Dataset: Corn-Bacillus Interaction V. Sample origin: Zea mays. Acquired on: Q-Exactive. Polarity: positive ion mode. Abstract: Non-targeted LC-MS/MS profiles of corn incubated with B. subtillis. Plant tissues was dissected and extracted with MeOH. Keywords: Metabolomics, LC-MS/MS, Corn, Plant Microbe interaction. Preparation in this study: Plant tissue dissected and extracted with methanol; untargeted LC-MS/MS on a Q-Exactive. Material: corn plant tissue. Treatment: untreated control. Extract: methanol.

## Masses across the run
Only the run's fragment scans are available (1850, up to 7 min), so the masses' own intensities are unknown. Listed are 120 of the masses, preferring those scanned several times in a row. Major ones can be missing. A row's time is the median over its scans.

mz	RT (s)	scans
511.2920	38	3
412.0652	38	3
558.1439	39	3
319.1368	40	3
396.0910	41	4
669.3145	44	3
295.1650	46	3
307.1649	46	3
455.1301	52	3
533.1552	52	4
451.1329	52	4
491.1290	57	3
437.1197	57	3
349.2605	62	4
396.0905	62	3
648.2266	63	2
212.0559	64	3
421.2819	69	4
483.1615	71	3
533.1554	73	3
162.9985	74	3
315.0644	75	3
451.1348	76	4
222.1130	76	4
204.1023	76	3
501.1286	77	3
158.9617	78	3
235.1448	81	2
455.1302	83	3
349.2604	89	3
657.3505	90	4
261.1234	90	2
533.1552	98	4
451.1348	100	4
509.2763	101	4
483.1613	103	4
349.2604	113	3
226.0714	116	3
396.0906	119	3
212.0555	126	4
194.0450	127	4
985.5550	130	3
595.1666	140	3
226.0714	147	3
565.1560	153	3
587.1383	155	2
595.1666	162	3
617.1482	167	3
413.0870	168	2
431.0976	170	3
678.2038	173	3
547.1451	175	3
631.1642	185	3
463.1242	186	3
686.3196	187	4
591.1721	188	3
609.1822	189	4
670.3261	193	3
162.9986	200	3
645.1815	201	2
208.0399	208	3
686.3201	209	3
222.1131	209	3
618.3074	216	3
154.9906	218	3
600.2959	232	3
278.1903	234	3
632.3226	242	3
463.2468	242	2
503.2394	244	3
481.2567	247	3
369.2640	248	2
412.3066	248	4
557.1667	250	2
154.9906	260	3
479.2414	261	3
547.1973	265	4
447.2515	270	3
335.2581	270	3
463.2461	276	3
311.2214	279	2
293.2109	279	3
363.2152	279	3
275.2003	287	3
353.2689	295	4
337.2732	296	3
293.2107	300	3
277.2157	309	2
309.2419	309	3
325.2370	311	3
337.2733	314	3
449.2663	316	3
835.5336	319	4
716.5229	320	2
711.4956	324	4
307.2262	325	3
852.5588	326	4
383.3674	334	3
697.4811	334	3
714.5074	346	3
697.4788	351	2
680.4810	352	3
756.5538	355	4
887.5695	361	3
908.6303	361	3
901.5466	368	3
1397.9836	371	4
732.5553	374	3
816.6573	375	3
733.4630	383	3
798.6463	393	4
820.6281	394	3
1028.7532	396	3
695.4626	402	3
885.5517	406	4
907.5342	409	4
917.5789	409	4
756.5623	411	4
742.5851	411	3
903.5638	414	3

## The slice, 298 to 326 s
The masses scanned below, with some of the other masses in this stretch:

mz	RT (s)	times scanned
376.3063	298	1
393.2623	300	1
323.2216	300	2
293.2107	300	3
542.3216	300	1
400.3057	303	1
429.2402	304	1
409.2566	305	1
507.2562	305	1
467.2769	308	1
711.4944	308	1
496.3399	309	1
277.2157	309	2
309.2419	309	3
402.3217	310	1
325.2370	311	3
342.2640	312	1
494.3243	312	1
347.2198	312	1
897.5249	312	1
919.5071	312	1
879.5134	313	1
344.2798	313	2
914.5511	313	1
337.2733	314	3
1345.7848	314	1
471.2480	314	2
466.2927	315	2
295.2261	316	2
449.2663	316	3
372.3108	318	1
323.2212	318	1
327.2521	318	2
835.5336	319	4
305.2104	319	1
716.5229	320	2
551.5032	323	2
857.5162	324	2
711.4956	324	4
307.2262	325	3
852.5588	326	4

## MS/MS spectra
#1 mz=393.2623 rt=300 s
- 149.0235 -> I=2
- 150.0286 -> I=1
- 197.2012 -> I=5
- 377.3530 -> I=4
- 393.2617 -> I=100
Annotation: Best ion formula, uncertain: C23H37O5+. This scan alone may not settle the call.

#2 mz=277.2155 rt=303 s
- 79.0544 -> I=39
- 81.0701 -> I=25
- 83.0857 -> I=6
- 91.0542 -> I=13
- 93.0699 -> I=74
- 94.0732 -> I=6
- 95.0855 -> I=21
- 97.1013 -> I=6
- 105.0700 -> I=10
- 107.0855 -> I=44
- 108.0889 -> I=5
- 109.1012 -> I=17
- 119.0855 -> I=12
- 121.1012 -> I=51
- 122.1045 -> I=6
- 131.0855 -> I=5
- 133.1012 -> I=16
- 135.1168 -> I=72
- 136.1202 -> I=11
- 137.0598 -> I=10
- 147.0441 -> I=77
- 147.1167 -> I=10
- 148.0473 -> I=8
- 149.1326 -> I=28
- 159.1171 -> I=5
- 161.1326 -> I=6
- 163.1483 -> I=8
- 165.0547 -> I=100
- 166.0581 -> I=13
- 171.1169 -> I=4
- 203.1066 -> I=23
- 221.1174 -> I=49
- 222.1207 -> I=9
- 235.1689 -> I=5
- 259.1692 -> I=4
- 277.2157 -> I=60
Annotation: Ion formula C18H29O2+; adduct and structure open. (p = 1.00).
Peaks:
- 277.2157 C18H29O2+ (precursor)
- 235.1689 C15H23O2+ (loss of C3H6)
- 163.1483 C12H19+
- 161.1326 C12H17+
- 159.1171 C12H15+
- 149.1326 C11H17+
- 147.1167 C11H15+
- 137.0598 C8H9O2+
- 135.1168 C10H15+
- 133.1012 C10H13+
- 131.0855 C10H11+
- 121.1012 C9H13+
- 119.0855 C9H11+
- 109.1012 C8H13+
- 107.0855 C8H11+
- 105.0700 C8H9+
- 97.1013 C7H13+
- 95.0855 C7H11+
- 93.0699 C7H9+
- 91.0542 C7H7+
- 83.0857 C6H11+
- 81.0701 C6H9+
- 79.0544 C6H7+

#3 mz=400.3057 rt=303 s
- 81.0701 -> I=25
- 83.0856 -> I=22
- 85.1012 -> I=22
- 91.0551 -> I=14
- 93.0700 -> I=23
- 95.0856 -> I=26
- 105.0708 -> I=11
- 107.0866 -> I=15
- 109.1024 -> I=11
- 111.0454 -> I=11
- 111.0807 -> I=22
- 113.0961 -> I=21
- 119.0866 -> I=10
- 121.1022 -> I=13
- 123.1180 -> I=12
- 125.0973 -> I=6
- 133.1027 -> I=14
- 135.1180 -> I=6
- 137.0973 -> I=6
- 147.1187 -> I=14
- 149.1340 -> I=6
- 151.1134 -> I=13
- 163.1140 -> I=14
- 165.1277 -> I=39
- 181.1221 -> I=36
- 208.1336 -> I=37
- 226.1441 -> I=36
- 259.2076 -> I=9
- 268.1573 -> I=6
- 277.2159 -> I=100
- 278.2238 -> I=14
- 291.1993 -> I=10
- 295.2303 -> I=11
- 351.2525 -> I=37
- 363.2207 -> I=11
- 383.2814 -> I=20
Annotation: Best ion formula, uncertain: C22H42NO5+. (p = 0.76).
Peaks:
- 383.2814 C22H39O5+ (loss of NH3)
- 351.2525 C21H35O4+
- 295.2303 C21H29N+•
- 278.2238 C18H30O2+•
- 226.1441 C12H20NO3+
- 208.1336 C12H18NO2+
- 181.1221 C11H17O2+
- 165.1277 C11H17O+
- 123.1180 C9H15+
- 121.1022 C9H13+
- 119.0866 C9H11+
- 113.0961 C7H13O+
- 111.0807 C7H11O+
- 107.0866 C8H11+
- 105.0708 C8H9+
- 95.0856 C7H11+
- 93.0700 C7H9+
- 91.0551 C7H7+
- 85.1012 C6H13+
- 83.0856 C6H11+
- 81.0701 C6H9+

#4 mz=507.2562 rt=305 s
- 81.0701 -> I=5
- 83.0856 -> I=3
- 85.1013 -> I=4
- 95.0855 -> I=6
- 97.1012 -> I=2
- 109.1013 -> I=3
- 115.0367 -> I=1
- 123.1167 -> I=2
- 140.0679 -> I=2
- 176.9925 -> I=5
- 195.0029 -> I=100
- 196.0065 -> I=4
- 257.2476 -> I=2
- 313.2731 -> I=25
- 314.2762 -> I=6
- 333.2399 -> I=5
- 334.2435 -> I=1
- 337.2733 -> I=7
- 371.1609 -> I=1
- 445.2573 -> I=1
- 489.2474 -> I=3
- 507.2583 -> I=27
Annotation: Fragments with one fitting formula: 95.0855 C7H11+, 81.0701 C6H9+.

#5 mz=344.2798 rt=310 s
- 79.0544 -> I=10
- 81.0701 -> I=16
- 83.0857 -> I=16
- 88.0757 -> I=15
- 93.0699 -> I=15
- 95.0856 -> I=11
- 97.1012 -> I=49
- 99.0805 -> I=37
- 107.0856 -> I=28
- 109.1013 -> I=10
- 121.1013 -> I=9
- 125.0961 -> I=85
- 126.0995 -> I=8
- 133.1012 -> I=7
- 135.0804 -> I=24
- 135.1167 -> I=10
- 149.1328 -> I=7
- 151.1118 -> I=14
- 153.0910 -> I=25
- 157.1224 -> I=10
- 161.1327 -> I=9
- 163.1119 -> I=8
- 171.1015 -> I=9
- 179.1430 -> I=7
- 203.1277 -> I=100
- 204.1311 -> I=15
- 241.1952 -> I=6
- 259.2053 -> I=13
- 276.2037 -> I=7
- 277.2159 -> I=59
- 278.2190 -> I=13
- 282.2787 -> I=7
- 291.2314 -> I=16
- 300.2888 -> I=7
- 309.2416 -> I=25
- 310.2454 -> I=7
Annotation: Likely formula C19H34O4 ([M+NH4]+, ion C19H38NO4+). (p = 0.87). Likely class: Fatty Acyls.
Peaks:
- 309.2416 C19H33O3+ (loss of H2O + NH3)
- 300.2888 C18H38NO2+ (loss of CO2)
- 291.2314 C19H31O2+ (loss of 2 H2O + NH3)
- 282.2787 C18H36NO+ (loss of CH2O3)
- 277.2159 C18H29O2+
- 259.2053 C18H27O+
- 241.1952 C18H25+
- 203.1277 C10H19O4+
- 179.1430 C12H19O+
- 171.1015 C9H15O3+
- 163.1119 C11H15O+
- 161.1327 C12H17+
- 157.1224 C9H17O2+
- 153.0910 C9H13O2+
- 151.1118 C10H15O+
- 149.1328 C11H17+
- 135.1167 C10H15+
- 135.0804 C9H11O+
- 133.1012 C10H13+
- 125.0961 C8H13O+
- 121.1013 C9H13+
- 109.1013 C8H13+
- 107.0856 C8H11+
- 99.0805 C6H11O+
- 97.1012 C7H13+
- 95.0856 C7H11+
- 93.0699 C7H9+
- 83.0857 C6H11+
- 81.0701 C6H9+
- 79.0544 C6H7+

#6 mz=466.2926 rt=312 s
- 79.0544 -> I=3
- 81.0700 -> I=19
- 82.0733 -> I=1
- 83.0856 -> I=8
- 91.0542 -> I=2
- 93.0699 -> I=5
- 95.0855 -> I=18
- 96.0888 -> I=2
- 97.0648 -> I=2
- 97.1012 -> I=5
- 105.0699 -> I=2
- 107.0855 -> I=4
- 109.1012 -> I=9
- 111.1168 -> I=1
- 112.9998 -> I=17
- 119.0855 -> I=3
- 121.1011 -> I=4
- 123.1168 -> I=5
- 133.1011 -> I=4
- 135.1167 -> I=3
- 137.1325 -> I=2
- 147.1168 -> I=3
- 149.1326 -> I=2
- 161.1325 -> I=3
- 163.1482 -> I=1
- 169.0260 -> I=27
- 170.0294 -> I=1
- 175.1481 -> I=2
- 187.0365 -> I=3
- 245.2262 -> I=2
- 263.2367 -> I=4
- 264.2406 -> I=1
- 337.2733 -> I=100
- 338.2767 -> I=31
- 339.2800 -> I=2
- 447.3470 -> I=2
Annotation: [M+NH4]+ of C22H41O7P; a weak lead is CCCCCC=CCC=CCCCCCCCC(=O)OCC(O)COP(=O)(O)OC or something close to it. (p = 0.52). Likely class: Glycerophospholipids.
Peaks:
- 337.2733 C21H37O3+
- 263.2367 C18H31O+
- 169.0260 C4H10O5P+
- 123.1168 C9H15+
- 121.1011 C9H13+
- 112.9998 CH6O4P+
- 109.1012 C8H13+
- 97.1012 C7H13+
- 95.0855 C7H11+
- 93.0699 C7H9+
- 83.0856 C6H11+
- 81.0700 C6H9+

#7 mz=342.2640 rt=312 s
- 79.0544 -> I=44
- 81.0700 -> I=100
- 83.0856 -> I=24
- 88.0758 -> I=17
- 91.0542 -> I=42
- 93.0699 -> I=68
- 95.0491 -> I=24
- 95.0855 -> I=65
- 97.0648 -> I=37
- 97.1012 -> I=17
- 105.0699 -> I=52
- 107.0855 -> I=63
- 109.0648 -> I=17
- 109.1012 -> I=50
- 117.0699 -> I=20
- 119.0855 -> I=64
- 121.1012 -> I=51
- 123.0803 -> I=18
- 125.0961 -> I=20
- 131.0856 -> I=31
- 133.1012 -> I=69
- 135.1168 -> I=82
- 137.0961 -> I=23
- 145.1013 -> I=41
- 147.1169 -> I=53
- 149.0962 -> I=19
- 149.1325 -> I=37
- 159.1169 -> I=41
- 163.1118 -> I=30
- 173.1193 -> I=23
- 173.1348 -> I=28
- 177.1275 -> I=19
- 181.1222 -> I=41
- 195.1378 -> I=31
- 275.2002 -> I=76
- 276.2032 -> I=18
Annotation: Ion formula C19H36NO4+; adduct and structure open. (p = 1.00).
Peaks:
- 275.2002 C18H27O2+
- 195.1378 C12H19O2+
- 181.1222 C11H17O2+
- 177.1275 C12H17O+
- 173.1193 C12H15N+•
- 163.1118 C11H15O+
- 159.1169 C12H15+
- 149.1325 C11H17+
- 149.0962 C10H13O+
- 147.1169 C11H15+
- 145.1013 C11H13+
- 137.0961 C9H13O+
- 135.1168 C10H15+
- 133.1012 C10H13+
- 131.0856 C10H11+
- 125.0961 C8H13O+
- 123.0803 C8H11O+
- 121.1012 C9H13+
- 119.0855 C9H11+
- 117.0699 C9H9+
- 109.1012 C8H13+
- 109.0648 C7H9O+
- 107.0855 C8H11+
- 105.0699 C8H9+
- 97.1012 C7H13+
- 97.0648 C6H9O+
- 95.0855 C7H11+
- 95.0491 C6H7O+
- 93.0699 C7H9+
- 91.0542 C7H7+
- 83.0856 C6H11+
- 81.0700 C6H9+
- 79.0544 C6H7+

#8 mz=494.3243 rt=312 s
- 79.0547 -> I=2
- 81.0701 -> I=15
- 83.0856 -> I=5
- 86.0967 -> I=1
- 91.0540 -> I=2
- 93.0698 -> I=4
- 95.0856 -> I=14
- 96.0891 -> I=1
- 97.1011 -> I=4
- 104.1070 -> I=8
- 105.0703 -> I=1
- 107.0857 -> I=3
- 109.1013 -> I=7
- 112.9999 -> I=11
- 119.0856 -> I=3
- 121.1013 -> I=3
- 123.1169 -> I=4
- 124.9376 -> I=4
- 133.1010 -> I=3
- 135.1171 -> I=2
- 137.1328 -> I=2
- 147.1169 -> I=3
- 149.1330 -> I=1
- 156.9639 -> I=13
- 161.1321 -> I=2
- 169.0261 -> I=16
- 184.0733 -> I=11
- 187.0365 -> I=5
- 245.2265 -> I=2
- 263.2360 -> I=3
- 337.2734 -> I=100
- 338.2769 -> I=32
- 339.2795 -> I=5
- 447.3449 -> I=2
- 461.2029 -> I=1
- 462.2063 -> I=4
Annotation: Probably LPE 19:1, C24H48NO7P, as [M+H]+. (p = 0.73).
Peaks:
- 337.2734 C21H37O3+
- 187.0365 C4H12O6P+
- 184.0733 C5H15NO4P+
- 169.0261 C4H10O5P+
- 112.9999 CH6O4P+
- 109.1013 C8H13+
- 104.1070 C5H14NO+
- 95.0856 C7H11+
- 93.0698 C7H9+
- 83.0856 C6H11+
- 81.0701 C6H9+

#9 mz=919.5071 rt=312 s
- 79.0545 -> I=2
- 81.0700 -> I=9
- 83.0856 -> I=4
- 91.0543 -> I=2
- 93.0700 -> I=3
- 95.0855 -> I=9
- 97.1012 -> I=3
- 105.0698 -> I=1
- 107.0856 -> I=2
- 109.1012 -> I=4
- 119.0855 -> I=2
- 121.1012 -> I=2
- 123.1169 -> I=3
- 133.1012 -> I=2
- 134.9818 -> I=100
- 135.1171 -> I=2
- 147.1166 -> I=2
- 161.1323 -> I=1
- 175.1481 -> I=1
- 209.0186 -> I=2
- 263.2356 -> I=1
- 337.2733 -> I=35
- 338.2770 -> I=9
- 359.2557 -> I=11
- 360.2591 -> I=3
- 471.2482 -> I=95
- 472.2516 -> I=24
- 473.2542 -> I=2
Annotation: Comes out with scan 6, and the two masses fit one molecule, C22H41O7P, as [M+NH4]+ there and [2M+Na]+ here. So this ion is probably C44H82NaO14P2+.
Peaks:
- 359.2557 C21H36NaO3+
- 134.9818 CH5NaO4P+
- 109.1012 C8H13+
- 95.0855 C7H11+
- 81.0700 C6H9+

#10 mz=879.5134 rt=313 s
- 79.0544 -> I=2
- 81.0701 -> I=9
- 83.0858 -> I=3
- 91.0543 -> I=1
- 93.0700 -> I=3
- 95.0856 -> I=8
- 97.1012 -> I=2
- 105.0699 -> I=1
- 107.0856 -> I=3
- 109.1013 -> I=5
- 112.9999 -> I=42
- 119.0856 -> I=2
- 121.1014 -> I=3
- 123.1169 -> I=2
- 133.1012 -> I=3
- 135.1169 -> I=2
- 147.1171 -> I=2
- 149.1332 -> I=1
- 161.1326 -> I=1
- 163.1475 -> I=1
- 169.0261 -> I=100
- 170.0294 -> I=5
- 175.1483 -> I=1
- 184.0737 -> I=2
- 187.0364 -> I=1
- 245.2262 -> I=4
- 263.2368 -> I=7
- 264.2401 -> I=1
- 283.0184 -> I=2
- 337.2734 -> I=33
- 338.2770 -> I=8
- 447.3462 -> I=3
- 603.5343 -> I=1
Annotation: Fragments with one fitting formula: 95.0856 C7H11+, 81.0701 C6H9+.

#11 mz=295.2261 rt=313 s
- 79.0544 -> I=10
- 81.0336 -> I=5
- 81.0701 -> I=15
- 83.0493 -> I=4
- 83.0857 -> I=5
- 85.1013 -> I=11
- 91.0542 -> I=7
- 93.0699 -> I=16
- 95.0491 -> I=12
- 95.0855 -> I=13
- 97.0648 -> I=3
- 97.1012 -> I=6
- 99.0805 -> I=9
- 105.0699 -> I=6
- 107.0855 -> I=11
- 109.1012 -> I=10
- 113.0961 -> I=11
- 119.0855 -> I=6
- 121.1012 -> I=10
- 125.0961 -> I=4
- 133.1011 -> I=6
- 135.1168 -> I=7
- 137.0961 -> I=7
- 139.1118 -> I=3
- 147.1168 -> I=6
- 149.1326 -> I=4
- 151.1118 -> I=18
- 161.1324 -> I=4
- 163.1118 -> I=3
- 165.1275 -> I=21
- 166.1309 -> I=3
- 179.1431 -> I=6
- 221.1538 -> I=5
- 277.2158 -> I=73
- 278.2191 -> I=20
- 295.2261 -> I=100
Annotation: Ion formula C18H31O3+; adduct and structure open. (p = 0.99).
Peaks:
- 295.2261 C18H31O3+ (precursor)
- 277.2158 C18H29O2+ (loss of H2O)
- 221.1538 C14H21O2+ (loss of C4H10O)
- 179.1431 C12H19O+
- 165.1275 C11H17O+
- 163.1118 C11H15O+
- 161.1324 C12H17+
- 151.1118 C10H15O+
- 149.1326 C11H17+
- 147.1168 C11H15+
- 139.1118 C9H15O+
- 137.0961 C9H13O+
- 135.1168 C10H15+
- 133.1011 C10H13+
- 125.0961 C8H13O+
- 121.1012 C9H13+
- 119.0855 C9H11+
- 113.0961 C7H13O+
- 109.1012 C8H13+
- 107.0855 C8H11+
- 105.0699 C8H9+
- 99.0805 C6H11O+
- 97.1012 C7H13+
- 97.0648 C6H9O+
- 95.0855 C7H11+
- 95.0491 C6H7O+
- 93.0699 C7H9+
- 91.0542 C7H7+
- 85.1013 C6H13+
- 83.0857 C6H11+
- 83.0493 C5H7O+
- 81.0701 C6H9+
- 81.0336 C5H5O+
- 79.0544 C6H7+

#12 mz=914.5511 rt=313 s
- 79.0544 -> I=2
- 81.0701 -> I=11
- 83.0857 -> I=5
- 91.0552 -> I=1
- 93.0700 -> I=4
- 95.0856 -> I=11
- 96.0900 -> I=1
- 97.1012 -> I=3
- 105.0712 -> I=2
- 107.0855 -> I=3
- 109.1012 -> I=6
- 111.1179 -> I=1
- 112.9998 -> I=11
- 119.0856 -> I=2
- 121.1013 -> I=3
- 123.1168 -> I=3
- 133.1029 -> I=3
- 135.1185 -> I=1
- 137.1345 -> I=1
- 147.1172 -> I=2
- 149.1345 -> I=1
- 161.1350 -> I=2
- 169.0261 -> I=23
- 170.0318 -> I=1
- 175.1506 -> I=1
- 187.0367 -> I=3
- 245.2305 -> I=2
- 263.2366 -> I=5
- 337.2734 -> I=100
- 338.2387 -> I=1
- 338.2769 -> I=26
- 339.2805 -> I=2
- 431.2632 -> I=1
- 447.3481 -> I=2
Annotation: Comes out with scan 6, and together they fit one molecule, C22H41O7P, as [M+NH4]+ there and [2M+NH4]+ here. The ion is then C44H86NO14P2+.
Peaks:
- 337.2734 C21H37O3+
- 263.2366 C18H31O+
- 169.0261 C4H10O5P+
- 112.9998 CH6O4P+
- 109.1012 C8H13+
- 95.0856 C7H11+
- 83.0857 C6H11+
- 81.0701 C6H9+

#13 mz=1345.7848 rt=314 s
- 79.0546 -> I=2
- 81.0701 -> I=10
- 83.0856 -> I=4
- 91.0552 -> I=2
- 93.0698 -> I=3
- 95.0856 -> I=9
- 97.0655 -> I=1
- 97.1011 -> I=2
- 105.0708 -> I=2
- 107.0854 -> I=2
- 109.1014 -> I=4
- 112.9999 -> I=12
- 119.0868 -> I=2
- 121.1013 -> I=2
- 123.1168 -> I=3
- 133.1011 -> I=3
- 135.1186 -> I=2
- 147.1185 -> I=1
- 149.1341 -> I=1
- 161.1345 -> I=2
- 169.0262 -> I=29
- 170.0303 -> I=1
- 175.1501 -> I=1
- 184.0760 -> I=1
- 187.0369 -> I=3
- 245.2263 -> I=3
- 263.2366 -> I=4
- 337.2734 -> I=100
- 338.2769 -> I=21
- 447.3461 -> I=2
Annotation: Fragments with one fitting formula: 95.0856 C7H11+, 81.0701 C6H9+.

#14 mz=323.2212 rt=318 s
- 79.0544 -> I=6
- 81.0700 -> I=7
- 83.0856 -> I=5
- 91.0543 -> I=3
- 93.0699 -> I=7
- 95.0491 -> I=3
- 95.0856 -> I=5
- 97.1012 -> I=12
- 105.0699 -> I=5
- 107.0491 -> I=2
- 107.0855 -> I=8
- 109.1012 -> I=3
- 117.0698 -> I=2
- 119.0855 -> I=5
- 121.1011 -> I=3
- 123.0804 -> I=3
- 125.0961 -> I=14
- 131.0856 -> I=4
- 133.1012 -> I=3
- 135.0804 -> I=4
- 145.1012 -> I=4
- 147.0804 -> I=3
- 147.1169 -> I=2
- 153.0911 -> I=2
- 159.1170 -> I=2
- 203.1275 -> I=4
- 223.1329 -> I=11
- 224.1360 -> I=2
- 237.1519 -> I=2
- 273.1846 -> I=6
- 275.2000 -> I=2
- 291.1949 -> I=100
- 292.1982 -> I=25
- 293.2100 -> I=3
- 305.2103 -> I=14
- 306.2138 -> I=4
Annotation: Ion formula C19H31O4+; adduct and structure open. (p = 1.00).
Peaks:
- 305.2103 C19H29O3+ (loss of H2O)
- 291.1949 C18H27O3+ (loss of CH4O)
- 273.1846 C18H25O2+
- 223.1329 C13H19O3+
- 203.1275 C10H19O4+
- 135.0804 C9H11O+
- 131.0856 C10H11+
- 125.0961 C8H13O+
- 119.0855 C9H11+
- 107.0855 C8H11+
- 105.0699 C8H9+
- 97.1012 C7H13+
- 95.0856 C7H11+
- 93.0699 C7H9+
- 83.0856 C6H11+
- 81.0700 C6H9+
- 79.0544 C6H7+

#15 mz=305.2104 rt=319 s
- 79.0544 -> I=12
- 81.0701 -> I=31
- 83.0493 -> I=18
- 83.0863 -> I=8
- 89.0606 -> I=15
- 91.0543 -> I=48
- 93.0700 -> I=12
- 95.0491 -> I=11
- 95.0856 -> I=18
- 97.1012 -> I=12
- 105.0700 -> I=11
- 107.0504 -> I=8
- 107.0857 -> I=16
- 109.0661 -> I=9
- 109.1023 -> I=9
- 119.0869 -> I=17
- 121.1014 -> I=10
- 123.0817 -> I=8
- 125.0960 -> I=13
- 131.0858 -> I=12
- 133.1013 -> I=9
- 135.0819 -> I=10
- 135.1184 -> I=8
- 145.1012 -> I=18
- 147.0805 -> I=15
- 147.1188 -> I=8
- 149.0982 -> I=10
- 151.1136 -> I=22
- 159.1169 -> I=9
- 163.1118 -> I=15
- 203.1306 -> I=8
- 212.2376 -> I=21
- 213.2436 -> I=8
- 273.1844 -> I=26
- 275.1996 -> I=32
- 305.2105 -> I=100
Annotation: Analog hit: FA 18:3;O2 | [M+H-H2O]+ | delta +12.0000 | +C. Ion formula C19H29O3+. Treat the relationship as a lead only.
Peaks:
- 305.2105 C19H29O3+ (precursor)
- 275.1996 C18H27O2+ (loss of CH2O)
- 163.1118 C11H15O+
- 159.1169 C12H15+
- 147.0805 C10H11O+
- 145.1012 C11H13+
- 133.1013 C10H13+
- 131.0858 C10H11+
- 125.0960 C8H13O+
- 121.1014 C9H13+
- 107.0857 C8H11+
- 105.0700 C8H9+
- 97.1012 C7H13+
- 95.0856 C7H11+
- 95.0491 C6H7O+
- 93.0700 C7H9+
- 91.0543 C7H7+
- 83.0863 C6H11+
- 83.0493 C5H7O+
- 81.0701 C6H9+
- 79.0544 C6H7+

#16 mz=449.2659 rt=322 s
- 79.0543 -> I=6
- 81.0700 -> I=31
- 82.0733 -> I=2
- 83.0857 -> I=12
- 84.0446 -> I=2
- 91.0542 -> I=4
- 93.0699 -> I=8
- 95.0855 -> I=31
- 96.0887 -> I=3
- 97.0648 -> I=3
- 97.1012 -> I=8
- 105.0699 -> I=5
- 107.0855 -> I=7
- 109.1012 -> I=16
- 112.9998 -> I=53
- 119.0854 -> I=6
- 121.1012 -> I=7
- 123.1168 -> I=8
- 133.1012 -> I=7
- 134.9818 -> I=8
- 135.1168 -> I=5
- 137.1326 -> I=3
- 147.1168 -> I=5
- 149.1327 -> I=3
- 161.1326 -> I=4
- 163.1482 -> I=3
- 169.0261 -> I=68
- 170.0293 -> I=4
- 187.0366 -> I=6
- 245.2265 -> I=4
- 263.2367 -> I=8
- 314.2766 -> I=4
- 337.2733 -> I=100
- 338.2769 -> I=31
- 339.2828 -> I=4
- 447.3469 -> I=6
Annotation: Comes out with scan 6, and the two masses fit one molecule, C22H41O7P, as [M+NH4]+ there and [M+H]+ here. The ion is then C22H42O7P+.
Peaks:
- 337.2733 C21H37O3+
- 263.2367 C18H31O+
- 245.2265 C18H29+
- 187.0366 C4H12O6P+
- 169.0261 C4H10O5P+
- 147.1168 C11H15+
- 135.1168 C10H15+
- 133.1012 C10H13+
- 123.1168 C9H15+
- 121.1012 C9H13+
- 119.0854 C9H11+
- 112.9998 CH6O4P+
- 109.1012 C8H13+
- 107.0855 C8H11+
- 105.0699 C8H9+
- 97.1012 C7H13+
- 95.0855 C7H11+
- 93.0699 C7H9+
- 83.0857 C6H11+
- 81.0700 C6H9+
- 79.0543 C6H7+
Possible structures for C22H41O7P [M+H]+ (probability):
- CCCCCC=CCC=CCCCCCCCC(=O)OCC(O)COP(=O)(O)OC: 44%
- CCCCCC=CCC=CCCCCCCCC(=O)OC(CO)COP(=O)(O)OC (in silico): 5%
- something else: 51%

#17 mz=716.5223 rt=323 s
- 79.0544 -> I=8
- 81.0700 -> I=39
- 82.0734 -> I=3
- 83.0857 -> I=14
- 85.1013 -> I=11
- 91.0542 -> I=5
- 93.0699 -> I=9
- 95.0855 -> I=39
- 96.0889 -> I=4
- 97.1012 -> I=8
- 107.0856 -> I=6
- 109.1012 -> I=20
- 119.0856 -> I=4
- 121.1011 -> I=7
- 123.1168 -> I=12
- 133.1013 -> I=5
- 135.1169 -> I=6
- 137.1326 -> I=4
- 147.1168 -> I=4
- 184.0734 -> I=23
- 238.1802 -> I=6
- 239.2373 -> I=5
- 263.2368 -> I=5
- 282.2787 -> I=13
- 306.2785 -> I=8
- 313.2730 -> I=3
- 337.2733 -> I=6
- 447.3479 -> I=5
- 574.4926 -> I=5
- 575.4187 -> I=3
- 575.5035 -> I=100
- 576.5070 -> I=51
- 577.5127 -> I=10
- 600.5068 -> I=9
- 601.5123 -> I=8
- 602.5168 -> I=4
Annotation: Ion formula C39H75NO8P+; adduct and structure open. (p = 1.00). Likely class: Glycerophospholipids.
Peaks:
- 575.5035 C37H67O4+
- 574.4926 C33H69NO4P+
- 447.3479 C28H47O4+
- 337.2733 C21H37O3+
- 306.2785 C20H36NO+
- 282.2787 C18H36NO+
- 263.2368 C18H31O+
- 239.2373 C16H31O+
- 238.1802 C14H24NO2+
- 184.0734 C5H15NO4P+
- 137.1326 C10H17+
- 135.1169 C10H15+
- 133.1013 C10H13+
- 123.1168 C9H15+
- 121.1011 C9H13+
- 119.0856 C9H11+
- 109.1012 C8H13+
- 107.0856 C8H11+
- 97.1012 C7H13+
- 95.0855 C7H11+
- 93.0699 C7H9+
- 91.0542 C7H7+
- 85.1013 C6H13+
- 83.0857 C6H11+
- 81.0700 C6H9+
- 79.0544 C6H7+

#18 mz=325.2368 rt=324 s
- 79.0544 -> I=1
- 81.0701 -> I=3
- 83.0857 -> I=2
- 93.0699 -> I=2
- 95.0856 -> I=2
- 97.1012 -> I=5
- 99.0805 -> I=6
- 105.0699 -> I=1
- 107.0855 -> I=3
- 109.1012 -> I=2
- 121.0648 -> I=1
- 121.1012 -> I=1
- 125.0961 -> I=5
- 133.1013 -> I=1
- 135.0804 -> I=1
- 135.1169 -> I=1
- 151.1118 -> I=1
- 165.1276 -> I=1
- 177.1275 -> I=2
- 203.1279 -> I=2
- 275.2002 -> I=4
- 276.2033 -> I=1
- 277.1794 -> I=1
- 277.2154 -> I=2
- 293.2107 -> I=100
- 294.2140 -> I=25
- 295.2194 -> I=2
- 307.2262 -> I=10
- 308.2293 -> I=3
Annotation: A weak lead: FA 18:3;O2 methyl ester, C19H32O4, [M+H]+. (p = 0.66).
Peaks:
- 307.2262 C19H31O3+ (loss of H2O)
- 293.2107 C18H29O3+ (loss of CH4O)
- 125.0961 C8H13O+
- 99.0805 C6H11O+
- 97.1012 C7H13+

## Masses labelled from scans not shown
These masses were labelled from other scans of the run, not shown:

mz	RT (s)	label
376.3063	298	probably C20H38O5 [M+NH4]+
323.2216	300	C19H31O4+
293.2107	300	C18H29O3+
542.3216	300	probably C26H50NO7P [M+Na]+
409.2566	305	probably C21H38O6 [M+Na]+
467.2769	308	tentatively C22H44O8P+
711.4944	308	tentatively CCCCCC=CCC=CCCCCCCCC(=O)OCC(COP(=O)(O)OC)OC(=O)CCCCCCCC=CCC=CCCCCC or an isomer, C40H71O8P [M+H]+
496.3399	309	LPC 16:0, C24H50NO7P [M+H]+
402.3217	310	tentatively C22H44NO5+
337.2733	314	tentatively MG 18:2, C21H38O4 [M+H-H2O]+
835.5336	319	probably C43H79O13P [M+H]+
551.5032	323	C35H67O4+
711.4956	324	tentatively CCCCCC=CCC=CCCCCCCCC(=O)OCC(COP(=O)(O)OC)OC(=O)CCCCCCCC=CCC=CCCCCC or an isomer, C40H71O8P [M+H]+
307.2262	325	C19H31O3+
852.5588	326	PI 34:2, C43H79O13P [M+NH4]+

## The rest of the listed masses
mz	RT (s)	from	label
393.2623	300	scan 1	tentatively C23H37O5+
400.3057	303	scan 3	tentatively C22H42NO5+
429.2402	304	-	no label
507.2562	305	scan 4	no label
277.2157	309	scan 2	C18H29O2+
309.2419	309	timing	probably [M+H-H2O]+ of the molecule that gives 344.2798 (C19H34O4)
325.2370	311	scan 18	tentatively FA 18:3;O2 methyl ester, C19H32O4 [M+H]+
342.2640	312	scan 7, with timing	probably [M+NH4]+ of the molecule that gives 325.2370 (tentatively FA 18:3;O2 methyl ester)
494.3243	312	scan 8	likely LPE 19:1, C24H48NO7P [M+H]+
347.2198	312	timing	probably [M+Na]+ of the molecule that gives 325.2370 (tentatively FA 18:3;O2 methyl ester)
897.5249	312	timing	probably [2M+H]+ of the molecule that gives 466.2927 (tentatively CCCCCC=CCC=CCCCCCCCC(=O)OCC(O)COP(=O)(O)OC or an isomer)
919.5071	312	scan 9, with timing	probably [2M+Na]+ of the molecule that gives 466.2927 (tentatively CCCCCC=CCC=CCCCCCCCC(=O)OCC(O)COP(=O)(O)OC or an isomer)
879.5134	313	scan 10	no label
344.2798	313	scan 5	probably C19H34O4 [M+NH4]+
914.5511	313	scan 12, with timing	probably [2M+NH4]+ of the molecule that gives 466.2927 (tentatively CCCCCC=CCC=CCCCCCCCC(=O)OCC(O)COP(=O)(O)OC or an isomer)
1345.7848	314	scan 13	no label
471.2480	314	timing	probably [M+Na]+ of the molecule that gives 466.2927 (tentatively CCCCCC=CCC=CCCCCCCCC(=O)OCC(O)COP(=O)(O)OC or an isomer)
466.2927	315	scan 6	tentatively CCCCCC=CCC=CCCCCCCCC(=O)OCC(O)COP(=O)(O)OC or an isomer, C22H41O7P [M+NH4]+
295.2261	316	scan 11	C18H31O3+
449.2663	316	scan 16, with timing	probably [M+H]+ of the molecule that gives 466.2927 (tentatively CCCCCC=CCC=CCCCCCCCC(=O)OCC(O)COP(=O)(O)OC or an isomer)
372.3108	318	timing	probably [M+NH4]+ of the molecule that gives 337.2733 (tentatively MG 18:2)
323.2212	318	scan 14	C19H31O4+
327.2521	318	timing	probably [M+H]+ of the molecule that gives 344.2798 (C19H34O4)
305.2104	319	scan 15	C19H29O3+
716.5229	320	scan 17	C39H75NO8P+
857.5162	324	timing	probably [M+Na]+ of the molecule that gives 852.5588 (PI 34:2)

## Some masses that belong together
- At 311 s, 3 masses probably come from one molecule, tentatively FA 18:3;O2 methyl ester (C19H32O4): 325.2370 [M+H]+, 347.2198 [M+Na]+ and 342.2640 [M+NH4]+.
- At 313 s, 3 masses probably come from one molecule, C19H34O4: 344.2798 [M+NH4]+, 327.2521 [M+H]+ and 309.2419 [M+H-H2O]+.
- At 314 s, 2 masses probably come from one molecule, tentatively MG 18:2 (C21H38O4): 337.2733 [M+H-H2O]+ and 372.3108 [M+NH4]+.
- At 315 s, 6 masses probably come from one molecule, tentatively CCCCCC=CCC=CCCCCCCCC(=O)OCC(O)COP(=O)(O)OC or an isomer (C22H41O7P): 466.2927 [M+NH4]+, 449.2663 [M+H]+, 471.2480 [M+Na]+, 897.5249 [2M+H]+, 919.5071 [2M+Na]+ and 914.5511 [2M+NH4]+.
- At 326 s, 2 masses probably come from one molecule, PI 34:2 (C43H79O13P): 852.5588 [M+NH4]+ and 857.5162 [M+Na]+.